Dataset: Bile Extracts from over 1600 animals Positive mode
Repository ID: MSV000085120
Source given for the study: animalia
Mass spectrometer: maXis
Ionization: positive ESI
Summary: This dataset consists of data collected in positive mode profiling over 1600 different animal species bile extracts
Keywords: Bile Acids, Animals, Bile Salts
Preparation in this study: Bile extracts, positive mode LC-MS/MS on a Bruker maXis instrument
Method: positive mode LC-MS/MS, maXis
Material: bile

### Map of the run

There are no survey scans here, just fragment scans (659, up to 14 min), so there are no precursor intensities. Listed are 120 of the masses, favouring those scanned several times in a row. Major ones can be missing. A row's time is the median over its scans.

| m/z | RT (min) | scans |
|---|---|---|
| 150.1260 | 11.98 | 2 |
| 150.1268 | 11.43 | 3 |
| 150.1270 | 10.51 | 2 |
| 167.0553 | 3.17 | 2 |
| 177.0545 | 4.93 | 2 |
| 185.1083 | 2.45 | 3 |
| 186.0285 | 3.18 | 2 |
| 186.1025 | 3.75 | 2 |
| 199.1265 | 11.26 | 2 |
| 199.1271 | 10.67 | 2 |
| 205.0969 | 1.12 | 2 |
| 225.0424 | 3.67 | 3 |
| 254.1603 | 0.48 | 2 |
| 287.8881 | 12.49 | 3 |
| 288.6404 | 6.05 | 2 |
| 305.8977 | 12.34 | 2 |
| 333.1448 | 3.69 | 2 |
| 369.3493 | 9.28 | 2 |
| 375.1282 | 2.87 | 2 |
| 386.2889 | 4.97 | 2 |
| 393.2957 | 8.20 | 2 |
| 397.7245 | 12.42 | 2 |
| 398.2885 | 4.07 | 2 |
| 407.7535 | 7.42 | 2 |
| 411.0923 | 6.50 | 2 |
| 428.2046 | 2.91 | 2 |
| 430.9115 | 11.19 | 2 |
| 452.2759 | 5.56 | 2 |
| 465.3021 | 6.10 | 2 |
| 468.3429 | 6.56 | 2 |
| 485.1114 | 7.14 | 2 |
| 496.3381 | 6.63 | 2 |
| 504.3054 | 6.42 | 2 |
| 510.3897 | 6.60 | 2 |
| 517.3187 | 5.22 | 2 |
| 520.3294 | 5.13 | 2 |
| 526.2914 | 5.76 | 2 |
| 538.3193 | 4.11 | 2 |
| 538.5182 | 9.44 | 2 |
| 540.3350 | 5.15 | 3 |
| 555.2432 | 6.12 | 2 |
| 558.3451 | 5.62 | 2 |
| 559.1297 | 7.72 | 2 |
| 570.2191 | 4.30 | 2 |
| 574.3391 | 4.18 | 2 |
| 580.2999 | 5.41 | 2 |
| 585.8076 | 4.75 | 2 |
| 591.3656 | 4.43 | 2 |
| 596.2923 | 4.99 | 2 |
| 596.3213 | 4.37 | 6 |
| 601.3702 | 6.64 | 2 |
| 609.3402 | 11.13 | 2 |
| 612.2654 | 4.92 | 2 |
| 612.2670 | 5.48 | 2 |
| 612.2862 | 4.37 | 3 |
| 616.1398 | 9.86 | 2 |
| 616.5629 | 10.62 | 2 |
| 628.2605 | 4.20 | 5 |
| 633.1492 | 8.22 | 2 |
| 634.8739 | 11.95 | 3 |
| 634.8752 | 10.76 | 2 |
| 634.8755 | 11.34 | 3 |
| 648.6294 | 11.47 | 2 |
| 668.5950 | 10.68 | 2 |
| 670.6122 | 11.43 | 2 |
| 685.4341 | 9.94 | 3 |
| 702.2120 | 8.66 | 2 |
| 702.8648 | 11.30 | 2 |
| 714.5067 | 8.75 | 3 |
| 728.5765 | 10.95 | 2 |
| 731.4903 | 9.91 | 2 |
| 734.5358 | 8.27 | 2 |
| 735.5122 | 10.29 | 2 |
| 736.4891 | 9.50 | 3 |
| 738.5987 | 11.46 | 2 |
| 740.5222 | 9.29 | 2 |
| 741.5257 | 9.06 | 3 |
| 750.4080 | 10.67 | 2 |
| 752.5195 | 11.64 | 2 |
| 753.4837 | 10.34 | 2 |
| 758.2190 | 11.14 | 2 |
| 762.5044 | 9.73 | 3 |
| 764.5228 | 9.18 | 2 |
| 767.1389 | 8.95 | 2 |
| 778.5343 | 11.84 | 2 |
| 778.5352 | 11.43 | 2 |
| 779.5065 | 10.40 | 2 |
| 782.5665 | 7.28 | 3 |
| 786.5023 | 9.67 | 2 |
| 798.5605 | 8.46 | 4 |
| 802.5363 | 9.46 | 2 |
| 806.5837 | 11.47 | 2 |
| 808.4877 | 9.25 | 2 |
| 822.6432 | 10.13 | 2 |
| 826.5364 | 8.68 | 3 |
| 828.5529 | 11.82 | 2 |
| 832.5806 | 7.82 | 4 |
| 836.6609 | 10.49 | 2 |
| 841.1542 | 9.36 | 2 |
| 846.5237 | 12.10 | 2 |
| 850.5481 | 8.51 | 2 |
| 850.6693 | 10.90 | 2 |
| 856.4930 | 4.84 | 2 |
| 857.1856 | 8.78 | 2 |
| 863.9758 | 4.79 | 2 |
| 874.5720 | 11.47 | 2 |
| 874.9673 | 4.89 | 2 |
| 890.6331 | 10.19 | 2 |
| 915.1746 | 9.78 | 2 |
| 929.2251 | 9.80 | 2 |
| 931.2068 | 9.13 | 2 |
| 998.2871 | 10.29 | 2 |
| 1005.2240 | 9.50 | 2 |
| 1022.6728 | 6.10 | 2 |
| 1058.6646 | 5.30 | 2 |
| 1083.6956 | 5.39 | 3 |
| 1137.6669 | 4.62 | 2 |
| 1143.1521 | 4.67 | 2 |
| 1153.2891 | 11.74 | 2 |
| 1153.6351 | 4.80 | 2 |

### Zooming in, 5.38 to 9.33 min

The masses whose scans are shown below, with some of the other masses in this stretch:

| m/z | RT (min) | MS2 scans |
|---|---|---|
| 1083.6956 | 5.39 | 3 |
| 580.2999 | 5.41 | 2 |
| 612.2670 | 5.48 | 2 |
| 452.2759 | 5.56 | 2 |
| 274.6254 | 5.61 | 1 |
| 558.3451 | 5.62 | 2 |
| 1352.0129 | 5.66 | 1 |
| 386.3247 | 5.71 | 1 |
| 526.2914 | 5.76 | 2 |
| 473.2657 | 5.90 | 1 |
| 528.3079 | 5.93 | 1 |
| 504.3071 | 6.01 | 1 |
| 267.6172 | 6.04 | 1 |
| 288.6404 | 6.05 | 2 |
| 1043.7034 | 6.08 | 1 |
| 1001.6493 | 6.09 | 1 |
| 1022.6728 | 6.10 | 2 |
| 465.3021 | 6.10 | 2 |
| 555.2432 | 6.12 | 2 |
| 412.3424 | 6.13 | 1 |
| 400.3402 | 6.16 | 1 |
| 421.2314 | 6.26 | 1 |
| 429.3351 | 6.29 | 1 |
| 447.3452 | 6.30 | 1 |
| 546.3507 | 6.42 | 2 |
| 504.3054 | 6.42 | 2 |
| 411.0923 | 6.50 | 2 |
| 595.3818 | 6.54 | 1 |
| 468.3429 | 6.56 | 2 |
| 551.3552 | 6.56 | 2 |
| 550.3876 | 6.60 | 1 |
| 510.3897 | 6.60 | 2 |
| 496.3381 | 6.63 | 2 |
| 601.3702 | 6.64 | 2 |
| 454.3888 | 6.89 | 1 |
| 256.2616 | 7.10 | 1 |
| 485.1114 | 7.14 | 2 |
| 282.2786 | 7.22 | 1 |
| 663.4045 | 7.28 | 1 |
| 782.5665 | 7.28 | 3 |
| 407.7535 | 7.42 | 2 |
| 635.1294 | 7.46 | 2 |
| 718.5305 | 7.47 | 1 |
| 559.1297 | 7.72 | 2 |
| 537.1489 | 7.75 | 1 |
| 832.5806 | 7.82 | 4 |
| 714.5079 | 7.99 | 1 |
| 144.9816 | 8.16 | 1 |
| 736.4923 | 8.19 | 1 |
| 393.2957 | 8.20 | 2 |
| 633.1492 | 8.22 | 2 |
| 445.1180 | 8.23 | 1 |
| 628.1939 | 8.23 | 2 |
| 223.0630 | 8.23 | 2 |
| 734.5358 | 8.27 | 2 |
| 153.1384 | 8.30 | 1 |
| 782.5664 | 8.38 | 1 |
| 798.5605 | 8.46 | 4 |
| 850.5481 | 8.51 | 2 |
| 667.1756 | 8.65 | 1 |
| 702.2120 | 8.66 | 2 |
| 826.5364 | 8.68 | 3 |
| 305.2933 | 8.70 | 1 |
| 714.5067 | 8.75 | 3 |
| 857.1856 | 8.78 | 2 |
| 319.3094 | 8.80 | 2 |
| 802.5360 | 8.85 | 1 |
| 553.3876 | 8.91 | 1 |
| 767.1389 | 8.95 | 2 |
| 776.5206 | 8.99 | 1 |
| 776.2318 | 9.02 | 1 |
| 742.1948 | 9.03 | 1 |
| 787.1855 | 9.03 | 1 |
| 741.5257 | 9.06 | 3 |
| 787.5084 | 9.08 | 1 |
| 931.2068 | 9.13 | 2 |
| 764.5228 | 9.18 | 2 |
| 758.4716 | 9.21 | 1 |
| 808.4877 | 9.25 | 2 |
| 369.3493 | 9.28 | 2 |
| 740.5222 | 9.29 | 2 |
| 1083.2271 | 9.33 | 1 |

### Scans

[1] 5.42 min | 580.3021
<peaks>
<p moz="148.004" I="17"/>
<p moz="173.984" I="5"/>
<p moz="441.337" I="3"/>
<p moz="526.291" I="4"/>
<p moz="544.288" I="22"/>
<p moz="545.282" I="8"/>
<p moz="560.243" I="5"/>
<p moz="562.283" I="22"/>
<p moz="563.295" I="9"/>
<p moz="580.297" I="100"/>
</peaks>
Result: No confident formula. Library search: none.

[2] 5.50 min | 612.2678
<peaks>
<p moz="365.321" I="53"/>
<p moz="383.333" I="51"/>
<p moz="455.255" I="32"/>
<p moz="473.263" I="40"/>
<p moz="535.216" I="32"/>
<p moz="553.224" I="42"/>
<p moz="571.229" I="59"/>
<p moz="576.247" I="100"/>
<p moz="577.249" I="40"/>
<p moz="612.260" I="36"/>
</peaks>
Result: Losses from the precursor: 2 H2O to 576.247. No confident formula. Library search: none.

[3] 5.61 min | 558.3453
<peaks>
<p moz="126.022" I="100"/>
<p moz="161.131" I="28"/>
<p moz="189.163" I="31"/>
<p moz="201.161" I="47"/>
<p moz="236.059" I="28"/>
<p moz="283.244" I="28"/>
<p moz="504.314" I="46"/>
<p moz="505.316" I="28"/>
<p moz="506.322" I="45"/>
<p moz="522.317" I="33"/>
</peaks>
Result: C29H52NO7S+; most likely C29H51NO7S as [M+H]+. No structure assigned. (p = 0.88). Likely class: Steroids and steroid derivatives.
Chance of each structure for C29H51NO7S [M+H]+: CC(CCC(O)C(C)C(=O)NCCS(=O)(=O)O)C1CCC2C3C(O)CC4CC(O)CCC4(C)C3CCC12C (in silico), p=13% | something else, p=87%
Peaks: 126.022: C2H8NO3S+ | 161.131: C12H17+ | 189.163: C14H21+ | 236.059: C8H14NO5S+ | 283.244: C18H35S+ | 504.314: C29H46NO4S+ (loss of 3 H2O) | 505.316: C26H49O7S+ (loss of C3H3N)

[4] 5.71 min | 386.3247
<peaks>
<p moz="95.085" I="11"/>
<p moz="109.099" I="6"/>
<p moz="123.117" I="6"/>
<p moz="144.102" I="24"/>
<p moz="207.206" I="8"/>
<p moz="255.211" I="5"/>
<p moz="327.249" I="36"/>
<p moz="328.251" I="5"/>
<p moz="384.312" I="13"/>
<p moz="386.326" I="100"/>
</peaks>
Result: Ion formula C22H44NO4+; adduct and structure open. (p = 0.92). Likely class: Fatty Acyls.
Peaks: 95.085: C7H11+ | 123.117: C9H15+ | 144.102: C7H14NO2+ | 255.211: C19H27+ | 327.249: C19H35O4+ (loss of C3H9N) | 386.326: precursor

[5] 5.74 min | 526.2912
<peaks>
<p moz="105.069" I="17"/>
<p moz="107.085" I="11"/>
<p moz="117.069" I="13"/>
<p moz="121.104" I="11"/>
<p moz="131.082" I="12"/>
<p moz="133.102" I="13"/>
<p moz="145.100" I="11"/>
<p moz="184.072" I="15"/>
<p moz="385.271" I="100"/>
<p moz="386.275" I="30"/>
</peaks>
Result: Ion formula C27H45NO7P+; adduct and structure open. (p = 0.93). Likely class: Glycerophospholipids.
Peaks: 105.069: C8H9+ | 107.085: C8H11+ | 117.069: C9H9+ | 145.100: C11H13+ | 184.072: C5H15NO4P+ | 385.271: C25H37O3+ (loss of C2H8NO4P)

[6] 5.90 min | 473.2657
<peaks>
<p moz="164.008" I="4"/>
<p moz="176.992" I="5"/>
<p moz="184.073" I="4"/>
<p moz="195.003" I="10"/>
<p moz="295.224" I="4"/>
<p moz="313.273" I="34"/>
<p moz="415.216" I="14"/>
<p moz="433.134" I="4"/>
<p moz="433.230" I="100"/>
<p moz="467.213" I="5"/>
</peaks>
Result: Best ion formula, uncertain: C22H43NaO7P+. Another ion of the same compound would help confirm this. (p = 0.52).
Peaks: 176.992: C3H7NaO5P+ | 313.273: C19H37O3+ (loss of C3H6NaO4P)

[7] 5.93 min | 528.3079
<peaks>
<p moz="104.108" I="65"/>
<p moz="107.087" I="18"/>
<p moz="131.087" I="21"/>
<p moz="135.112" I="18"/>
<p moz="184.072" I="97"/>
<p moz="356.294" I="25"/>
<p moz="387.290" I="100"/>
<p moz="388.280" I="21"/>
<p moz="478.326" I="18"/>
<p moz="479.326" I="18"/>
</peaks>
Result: Best ion formula, uncertain: C27H47NO7P+. (p = 0.80). Likely class: Glycerophospholipids.
Peaks: 104.108: C5H14NO+ | 107.087: C8H11+ | 184.072: C5H15NO4P+ | 356.294: C24H38NO+ (loss of C3H9O6P) | 387.290: C25H39O3+ (loss of C2H8NO4P)

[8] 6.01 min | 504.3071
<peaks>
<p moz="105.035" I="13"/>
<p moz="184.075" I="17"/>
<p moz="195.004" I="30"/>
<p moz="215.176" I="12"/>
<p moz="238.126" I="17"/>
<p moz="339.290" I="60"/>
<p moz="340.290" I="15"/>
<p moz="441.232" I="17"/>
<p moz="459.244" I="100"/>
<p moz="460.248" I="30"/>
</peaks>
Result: Best ion formula, uncertain: C23H48NNaO7P+. (p = 0.56).
Peaks: 184.075: C12H10NO+ | 339.290: C21H39O3+ | 459.244: C21H41NaO7P+ (loss of C2H7N)

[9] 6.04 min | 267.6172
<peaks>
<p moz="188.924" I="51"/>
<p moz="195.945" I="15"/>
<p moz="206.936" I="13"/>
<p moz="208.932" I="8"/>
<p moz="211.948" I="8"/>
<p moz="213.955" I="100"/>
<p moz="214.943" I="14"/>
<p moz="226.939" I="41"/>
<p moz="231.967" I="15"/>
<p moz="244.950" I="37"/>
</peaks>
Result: Reads as inorganic or metal-containing ion. (p = 0.80)

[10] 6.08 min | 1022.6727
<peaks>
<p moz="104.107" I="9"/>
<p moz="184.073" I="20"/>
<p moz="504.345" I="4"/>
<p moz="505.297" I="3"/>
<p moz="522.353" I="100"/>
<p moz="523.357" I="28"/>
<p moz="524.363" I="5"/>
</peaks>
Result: Best ion formula, uncertain: C52H92N7O13+. The call may need more than this one scan. Much of the strong signal is not assigned to this ion.

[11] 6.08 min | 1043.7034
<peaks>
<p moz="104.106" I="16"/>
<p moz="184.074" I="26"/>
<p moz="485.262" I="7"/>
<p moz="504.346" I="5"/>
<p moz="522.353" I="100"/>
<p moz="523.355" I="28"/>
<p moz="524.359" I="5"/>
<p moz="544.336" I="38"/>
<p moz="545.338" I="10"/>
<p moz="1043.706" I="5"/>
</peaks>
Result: Ion formula C52H105N2O14P2+; adduct and structure open. Much of the strong signal is not assigned to this ion.

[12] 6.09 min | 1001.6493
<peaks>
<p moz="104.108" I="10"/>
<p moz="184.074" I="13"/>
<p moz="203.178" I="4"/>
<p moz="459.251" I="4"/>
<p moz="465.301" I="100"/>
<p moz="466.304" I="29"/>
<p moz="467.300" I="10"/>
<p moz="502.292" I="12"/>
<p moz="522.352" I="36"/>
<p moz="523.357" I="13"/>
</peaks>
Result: Best ion formula, uncertain: C54H97O12S2+. A better scan would help confirm this. (p = 0.74).
Chance of each structure for C27H48O6S [2M+H]+: CC(C)C(CCC(C)C1CCC2C3C(O)CC4CC(O)CCC4(C)C3CCC12C)OS(=O)(=O)O, p=6% | CC(CCCC(C)C1CCC2C3C(O)CC4CC(O)CCC4(C)C3CCC12C)COS(=O)(=O)O (in silico), p=5% | something else, p=89%
Peaks: 203.178: C15H23+

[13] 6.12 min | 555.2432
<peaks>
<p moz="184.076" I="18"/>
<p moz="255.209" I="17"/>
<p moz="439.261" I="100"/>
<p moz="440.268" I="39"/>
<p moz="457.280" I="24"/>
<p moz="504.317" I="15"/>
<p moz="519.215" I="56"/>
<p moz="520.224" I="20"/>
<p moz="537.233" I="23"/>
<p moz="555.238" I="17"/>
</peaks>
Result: Losses from the precursor: H2O to 537.233. No confident formula. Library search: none.

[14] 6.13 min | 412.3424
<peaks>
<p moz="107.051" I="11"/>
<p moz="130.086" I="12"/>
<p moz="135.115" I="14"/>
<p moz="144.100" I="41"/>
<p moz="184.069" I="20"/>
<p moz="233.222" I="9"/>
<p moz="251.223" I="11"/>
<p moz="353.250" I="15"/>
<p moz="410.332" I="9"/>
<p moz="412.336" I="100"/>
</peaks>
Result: No confident formula. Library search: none.

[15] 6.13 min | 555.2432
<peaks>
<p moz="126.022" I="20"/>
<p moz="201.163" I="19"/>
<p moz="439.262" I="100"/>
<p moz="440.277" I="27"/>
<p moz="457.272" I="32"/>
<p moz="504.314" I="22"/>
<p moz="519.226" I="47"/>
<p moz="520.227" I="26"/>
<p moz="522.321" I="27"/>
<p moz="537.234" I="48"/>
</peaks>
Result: Losses from the precursor: H2O to 537.234. No confident formula. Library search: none.

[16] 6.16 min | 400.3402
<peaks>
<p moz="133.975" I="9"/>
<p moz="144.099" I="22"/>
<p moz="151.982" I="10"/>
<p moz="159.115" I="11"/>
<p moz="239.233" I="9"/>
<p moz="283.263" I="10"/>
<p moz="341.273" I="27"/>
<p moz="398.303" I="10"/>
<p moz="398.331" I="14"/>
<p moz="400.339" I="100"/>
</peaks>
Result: Best ion formula, uncertain: C23H46NO4+.

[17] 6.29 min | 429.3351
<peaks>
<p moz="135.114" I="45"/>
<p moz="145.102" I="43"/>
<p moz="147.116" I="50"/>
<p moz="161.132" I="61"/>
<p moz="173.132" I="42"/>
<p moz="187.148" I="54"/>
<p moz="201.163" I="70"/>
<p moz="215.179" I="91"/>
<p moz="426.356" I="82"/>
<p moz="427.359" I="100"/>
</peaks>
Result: Ion formula C28H45O3+; adduct and structure open. (p = 0.94). Likely class: Steroids and steroid derivatives.
Peaks: 145.102: C11H13+ | 147.116: C11H15+ | 161.132: C12H17+ | 173.132: C13H17+ | 187.148: C14H19+ | 201.163: C15H21+ | 215.179: C16H23+

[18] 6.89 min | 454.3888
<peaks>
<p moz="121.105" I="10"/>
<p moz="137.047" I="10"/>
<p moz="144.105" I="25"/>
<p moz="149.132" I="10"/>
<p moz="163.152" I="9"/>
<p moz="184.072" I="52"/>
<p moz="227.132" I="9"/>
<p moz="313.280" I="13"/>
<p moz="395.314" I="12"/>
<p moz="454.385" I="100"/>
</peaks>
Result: Losses from the precursor: C3H9N to 395.314. Low-mass fragments fit 149.132 C11H17+. No confident formula. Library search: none.

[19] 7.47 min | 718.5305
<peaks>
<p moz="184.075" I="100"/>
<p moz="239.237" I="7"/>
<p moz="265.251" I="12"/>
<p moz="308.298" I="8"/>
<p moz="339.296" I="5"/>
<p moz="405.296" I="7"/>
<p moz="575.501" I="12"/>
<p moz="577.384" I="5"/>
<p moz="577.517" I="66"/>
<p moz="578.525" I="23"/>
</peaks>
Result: Best ion formula, uncertain: C39H77NO8P+. (p = 0.74). Likely class: Glycerophospholipids. A better scan would help confirm this.
Peaks: 239.237: C16H31O+ | 265.251: C18H33O+ | 575.501: C37H67O4+ | 577.384: C30H58O8P+ (loss of C9H19N) | 577.517: C37H69O4+ (loss of C2H8NO4P) | 578.525: C33H73NO4P+ (loss of C6H4O4)

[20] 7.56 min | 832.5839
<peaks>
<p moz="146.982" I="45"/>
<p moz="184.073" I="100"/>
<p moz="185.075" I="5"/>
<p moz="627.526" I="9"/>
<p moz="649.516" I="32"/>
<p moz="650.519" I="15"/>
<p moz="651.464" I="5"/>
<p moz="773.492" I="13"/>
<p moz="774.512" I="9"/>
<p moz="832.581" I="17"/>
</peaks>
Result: Best ion formula, uncertain: C46H84NNaO8P+. (p = 0.61). Likely class: Glycerophospholipids.
Peaks: 146.982: C2H5NaO4P+ | 832.581: precursor

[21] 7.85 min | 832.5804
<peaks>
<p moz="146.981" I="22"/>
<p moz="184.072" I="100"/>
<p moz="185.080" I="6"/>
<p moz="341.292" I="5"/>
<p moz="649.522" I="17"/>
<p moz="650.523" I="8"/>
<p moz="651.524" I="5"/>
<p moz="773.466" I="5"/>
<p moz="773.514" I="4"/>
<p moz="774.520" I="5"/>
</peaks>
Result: Best ion formula, uncertain: C46H84NNaO8P+. (p = 0.61). Likely class: Glycerophospholipids.
Peaks: 146.981: C2H5NaO4P+ | 185.080: C9H13O4+

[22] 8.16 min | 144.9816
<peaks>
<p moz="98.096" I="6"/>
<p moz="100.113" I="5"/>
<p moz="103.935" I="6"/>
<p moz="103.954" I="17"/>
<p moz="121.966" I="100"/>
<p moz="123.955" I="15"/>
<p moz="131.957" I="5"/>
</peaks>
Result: Reads as inorganic or metal-containing ion. (p = 0.80)

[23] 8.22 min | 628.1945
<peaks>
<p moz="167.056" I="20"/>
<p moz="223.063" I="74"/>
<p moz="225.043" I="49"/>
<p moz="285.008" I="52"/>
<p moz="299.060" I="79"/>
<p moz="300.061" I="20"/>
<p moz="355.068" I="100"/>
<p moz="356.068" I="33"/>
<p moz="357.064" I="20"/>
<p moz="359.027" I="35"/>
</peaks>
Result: Reads as siloxane background ion. (p = 0.95)

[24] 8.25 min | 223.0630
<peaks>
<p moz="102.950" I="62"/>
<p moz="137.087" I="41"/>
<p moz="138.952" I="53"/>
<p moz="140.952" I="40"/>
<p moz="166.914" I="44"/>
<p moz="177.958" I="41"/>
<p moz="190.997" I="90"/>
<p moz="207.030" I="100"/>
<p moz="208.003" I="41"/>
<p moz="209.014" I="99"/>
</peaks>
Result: Reads as siloxane background ion. A better scan would help confirm this. (p = 0.93)

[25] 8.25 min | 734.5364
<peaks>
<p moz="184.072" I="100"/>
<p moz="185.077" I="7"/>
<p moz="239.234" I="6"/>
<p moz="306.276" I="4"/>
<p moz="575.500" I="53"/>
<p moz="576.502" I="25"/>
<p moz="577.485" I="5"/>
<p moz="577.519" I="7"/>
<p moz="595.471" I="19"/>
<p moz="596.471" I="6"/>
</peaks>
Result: A weak lead: PS O-33:1, C39H76NO9P, [M+H]+. (p = 0.56).
Peaks: 184.072: C5H15NO4P+ | 239.234: C16H31O+ | 575.500: C37H67O4+ | 577.485: C36H65O5+ | 577.519: C37H69O4+ (loss of C2H8NO5P)

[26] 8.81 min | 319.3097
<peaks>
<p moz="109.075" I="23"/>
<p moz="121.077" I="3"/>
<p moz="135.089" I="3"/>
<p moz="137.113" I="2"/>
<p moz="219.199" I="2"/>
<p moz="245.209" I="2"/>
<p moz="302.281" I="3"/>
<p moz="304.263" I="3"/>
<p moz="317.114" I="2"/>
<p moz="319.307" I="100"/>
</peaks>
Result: Best ion formula, uncertain: C21H39N2+. (p = 0.87).
Peaks: 109.075: C6H9N2+ | 121.077: C7H9N2+ (loss of C14H30) | 302.281: C21H36N+ (loss of NH3) | 319.307: precursor

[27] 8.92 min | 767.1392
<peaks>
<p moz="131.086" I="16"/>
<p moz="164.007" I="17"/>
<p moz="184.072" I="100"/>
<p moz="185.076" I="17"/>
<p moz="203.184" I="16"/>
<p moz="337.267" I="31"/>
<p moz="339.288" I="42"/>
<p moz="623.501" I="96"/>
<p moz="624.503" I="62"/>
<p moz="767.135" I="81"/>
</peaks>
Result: Low-mass fragments fit 131.086 C10H11+. No confident formula. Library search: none.

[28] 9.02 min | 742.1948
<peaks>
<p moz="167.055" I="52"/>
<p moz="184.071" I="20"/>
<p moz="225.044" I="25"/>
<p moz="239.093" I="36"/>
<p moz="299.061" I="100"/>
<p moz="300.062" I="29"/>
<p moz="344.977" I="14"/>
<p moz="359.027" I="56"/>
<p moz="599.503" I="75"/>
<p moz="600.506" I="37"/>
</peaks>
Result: Reads as siloxane background ion. (p = 0.95)

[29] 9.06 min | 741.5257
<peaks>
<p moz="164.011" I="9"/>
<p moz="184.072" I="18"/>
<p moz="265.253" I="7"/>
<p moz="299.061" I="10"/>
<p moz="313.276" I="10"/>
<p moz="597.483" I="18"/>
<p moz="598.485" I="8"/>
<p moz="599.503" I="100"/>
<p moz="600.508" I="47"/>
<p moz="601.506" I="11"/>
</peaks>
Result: Best ion formula, uncertain: C41H75NO8P+. The selected precursor is its M+1 isotope peak. (p = 0.73)

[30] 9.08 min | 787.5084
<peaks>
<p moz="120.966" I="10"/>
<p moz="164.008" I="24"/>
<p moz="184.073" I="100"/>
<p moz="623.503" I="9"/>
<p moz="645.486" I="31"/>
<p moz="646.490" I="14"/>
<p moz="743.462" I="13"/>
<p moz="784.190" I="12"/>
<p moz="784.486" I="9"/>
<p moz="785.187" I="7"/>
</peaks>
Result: Best ion formula, uncertain: C43H74NNaO8P+. The selected precursor is its M+1 isotope peak. (p = 0.80)

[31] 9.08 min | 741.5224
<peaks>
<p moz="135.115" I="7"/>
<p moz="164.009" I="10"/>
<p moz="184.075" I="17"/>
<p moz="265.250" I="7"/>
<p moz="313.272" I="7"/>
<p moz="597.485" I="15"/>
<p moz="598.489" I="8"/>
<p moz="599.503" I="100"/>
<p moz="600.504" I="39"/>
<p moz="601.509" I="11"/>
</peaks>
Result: Best ion formula, uncertain: C41H75NO8P+. The selected precursor is its M+1 isotope peak. (p = 0.65)

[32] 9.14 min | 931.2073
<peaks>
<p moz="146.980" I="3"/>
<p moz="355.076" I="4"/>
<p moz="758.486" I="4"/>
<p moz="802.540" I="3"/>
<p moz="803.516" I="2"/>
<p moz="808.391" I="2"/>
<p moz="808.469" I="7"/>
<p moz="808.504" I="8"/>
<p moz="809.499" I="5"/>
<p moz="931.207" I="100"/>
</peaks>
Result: Reads as siloxane background ion. A better scan would help confirm this. (p = 0.92)

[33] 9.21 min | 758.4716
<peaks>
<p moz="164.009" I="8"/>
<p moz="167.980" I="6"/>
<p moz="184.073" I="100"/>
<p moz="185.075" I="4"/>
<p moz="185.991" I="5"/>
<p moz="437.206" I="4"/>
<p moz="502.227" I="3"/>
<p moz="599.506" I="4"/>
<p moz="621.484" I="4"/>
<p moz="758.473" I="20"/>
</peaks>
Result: Best ion formula, uncertain: C41H70NNaO8P+. (p = 0.83). Likely class: Glycerophospholipids.
Peaks: 167.980: C4H4NNaO3P+ | 185.991: C4H6NNaO4P+ | 599.506: C39H67O4+ (loss of C2H3NNaO4P) | 758.473: precursor

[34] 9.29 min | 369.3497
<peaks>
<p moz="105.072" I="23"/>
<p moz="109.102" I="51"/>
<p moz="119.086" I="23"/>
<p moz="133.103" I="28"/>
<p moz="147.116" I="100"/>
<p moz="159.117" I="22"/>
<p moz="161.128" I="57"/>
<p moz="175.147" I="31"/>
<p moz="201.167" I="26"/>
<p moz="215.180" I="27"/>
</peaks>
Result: Ion formula C27H45+; adduct and structure open. (p = 0.96). Likely class: Steroids and steroid derivatives. A better scan would help confirm this.
Peaks: 109.102: C8H13+ | 119.086: C9H11+ | 147.116: C11H15+ | 159.117: C12H15+ | 175.147: C13H19+ (loss of C14H26) | 215.180: C16H23+ (loss of C11H22)

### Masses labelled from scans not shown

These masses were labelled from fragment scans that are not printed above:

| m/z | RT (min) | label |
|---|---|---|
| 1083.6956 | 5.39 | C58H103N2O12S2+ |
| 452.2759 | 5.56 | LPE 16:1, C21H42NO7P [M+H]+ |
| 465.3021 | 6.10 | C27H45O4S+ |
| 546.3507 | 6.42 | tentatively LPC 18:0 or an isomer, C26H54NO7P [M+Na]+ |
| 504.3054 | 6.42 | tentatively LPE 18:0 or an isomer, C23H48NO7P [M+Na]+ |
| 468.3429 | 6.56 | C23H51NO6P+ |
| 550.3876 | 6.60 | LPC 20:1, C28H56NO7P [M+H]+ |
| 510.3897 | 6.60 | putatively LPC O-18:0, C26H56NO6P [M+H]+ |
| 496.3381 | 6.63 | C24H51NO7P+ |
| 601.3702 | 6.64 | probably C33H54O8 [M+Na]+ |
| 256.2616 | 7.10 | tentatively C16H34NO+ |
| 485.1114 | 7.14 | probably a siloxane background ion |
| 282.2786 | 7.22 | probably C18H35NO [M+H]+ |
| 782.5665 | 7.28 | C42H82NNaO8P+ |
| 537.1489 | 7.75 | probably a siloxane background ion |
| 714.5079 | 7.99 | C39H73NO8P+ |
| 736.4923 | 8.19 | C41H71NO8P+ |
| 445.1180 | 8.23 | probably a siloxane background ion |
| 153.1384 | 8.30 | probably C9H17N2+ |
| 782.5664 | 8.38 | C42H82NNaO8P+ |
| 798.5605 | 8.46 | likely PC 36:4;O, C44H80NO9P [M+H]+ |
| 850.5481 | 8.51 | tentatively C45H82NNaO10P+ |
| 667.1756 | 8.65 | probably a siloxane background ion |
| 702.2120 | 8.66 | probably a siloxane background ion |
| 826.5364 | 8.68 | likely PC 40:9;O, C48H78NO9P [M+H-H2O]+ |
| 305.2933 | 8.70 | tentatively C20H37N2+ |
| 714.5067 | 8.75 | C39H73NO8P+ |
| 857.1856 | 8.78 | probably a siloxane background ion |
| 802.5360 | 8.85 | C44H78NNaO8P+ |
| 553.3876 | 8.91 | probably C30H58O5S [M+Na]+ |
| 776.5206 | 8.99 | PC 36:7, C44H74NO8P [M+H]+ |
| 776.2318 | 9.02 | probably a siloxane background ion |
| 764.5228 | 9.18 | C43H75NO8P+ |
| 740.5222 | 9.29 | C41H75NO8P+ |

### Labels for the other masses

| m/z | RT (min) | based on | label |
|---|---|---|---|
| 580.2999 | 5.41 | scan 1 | unassigned |
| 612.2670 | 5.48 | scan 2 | unassigned |
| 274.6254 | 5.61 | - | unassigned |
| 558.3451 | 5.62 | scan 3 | probably C29H51NO7S [M+H]+ |
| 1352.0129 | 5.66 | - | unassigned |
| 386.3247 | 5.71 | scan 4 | C22H44NO4+ |
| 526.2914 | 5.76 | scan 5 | C27H45NO7P+ |
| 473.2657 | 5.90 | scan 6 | tentatively C22H43NaO7P+ |
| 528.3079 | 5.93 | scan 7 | tentatively C27H47NO7P+ |
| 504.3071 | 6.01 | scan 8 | tentatively C23H48NNaO7P+ |
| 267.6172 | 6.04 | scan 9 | probably an inorganic or metal-containing ion |
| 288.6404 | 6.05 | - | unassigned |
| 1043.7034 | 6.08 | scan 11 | probably C52H105N2O14P2+ (the spectrum may be mixed) |
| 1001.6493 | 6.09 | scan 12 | tentatively C54H97O12S2+ |
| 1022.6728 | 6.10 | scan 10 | tentatively C52H92N7O13+ (the spectrum may be mixed) |
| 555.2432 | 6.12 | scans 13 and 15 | unassigned |
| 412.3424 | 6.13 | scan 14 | unassigned |
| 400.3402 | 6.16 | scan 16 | tentatively C23H46NO4+ |
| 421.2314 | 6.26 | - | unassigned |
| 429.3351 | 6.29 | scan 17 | C28H45O3+ |
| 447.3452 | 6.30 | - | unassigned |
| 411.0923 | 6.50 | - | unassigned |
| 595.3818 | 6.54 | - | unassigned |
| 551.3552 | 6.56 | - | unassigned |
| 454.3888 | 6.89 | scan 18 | unassigned |
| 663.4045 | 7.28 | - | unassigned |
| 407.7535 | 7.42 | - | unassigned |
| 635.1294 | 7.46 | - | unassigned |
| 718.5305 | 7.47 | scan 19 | tentatively C39H77NO8P+ |
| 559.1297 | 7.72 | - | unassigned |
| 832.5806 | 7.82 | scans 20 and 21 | tentatively C46H84NNaO8P+ |
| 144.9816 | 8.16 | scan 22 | probably an inorganic or metal-containing ion |
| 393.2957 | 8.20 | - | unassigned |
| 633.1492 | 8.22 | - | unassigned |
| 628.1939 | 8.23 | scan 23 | probably a siloxane background ion |
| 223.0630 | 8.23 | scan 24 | probably a siloxane background ion |
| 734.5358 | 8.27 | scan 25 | tentatively PS O-33:1, C39H76NO9P [M+H]+ |
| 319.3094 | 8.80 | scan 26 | tentatively C21H39N2+ |
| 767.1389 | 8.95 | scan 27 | unassigned |
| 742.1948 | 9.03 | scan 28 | probably a siloxane background ion |
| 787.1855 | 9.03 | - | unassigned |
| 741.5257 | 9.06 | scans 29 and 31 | perhaps an isotope peak of C41H75NO8P+ |
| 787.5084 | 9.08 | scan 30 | perhaps an isotope peak of C43H74NNaO8P+ |
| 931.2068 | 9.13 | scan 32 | probably a siloxane background ion |
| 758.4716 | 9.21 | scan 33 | tentatively C41H70NNaO8P+ |
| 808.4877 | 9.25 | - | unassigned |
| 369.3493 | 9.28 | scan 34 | probably C27H45+ |
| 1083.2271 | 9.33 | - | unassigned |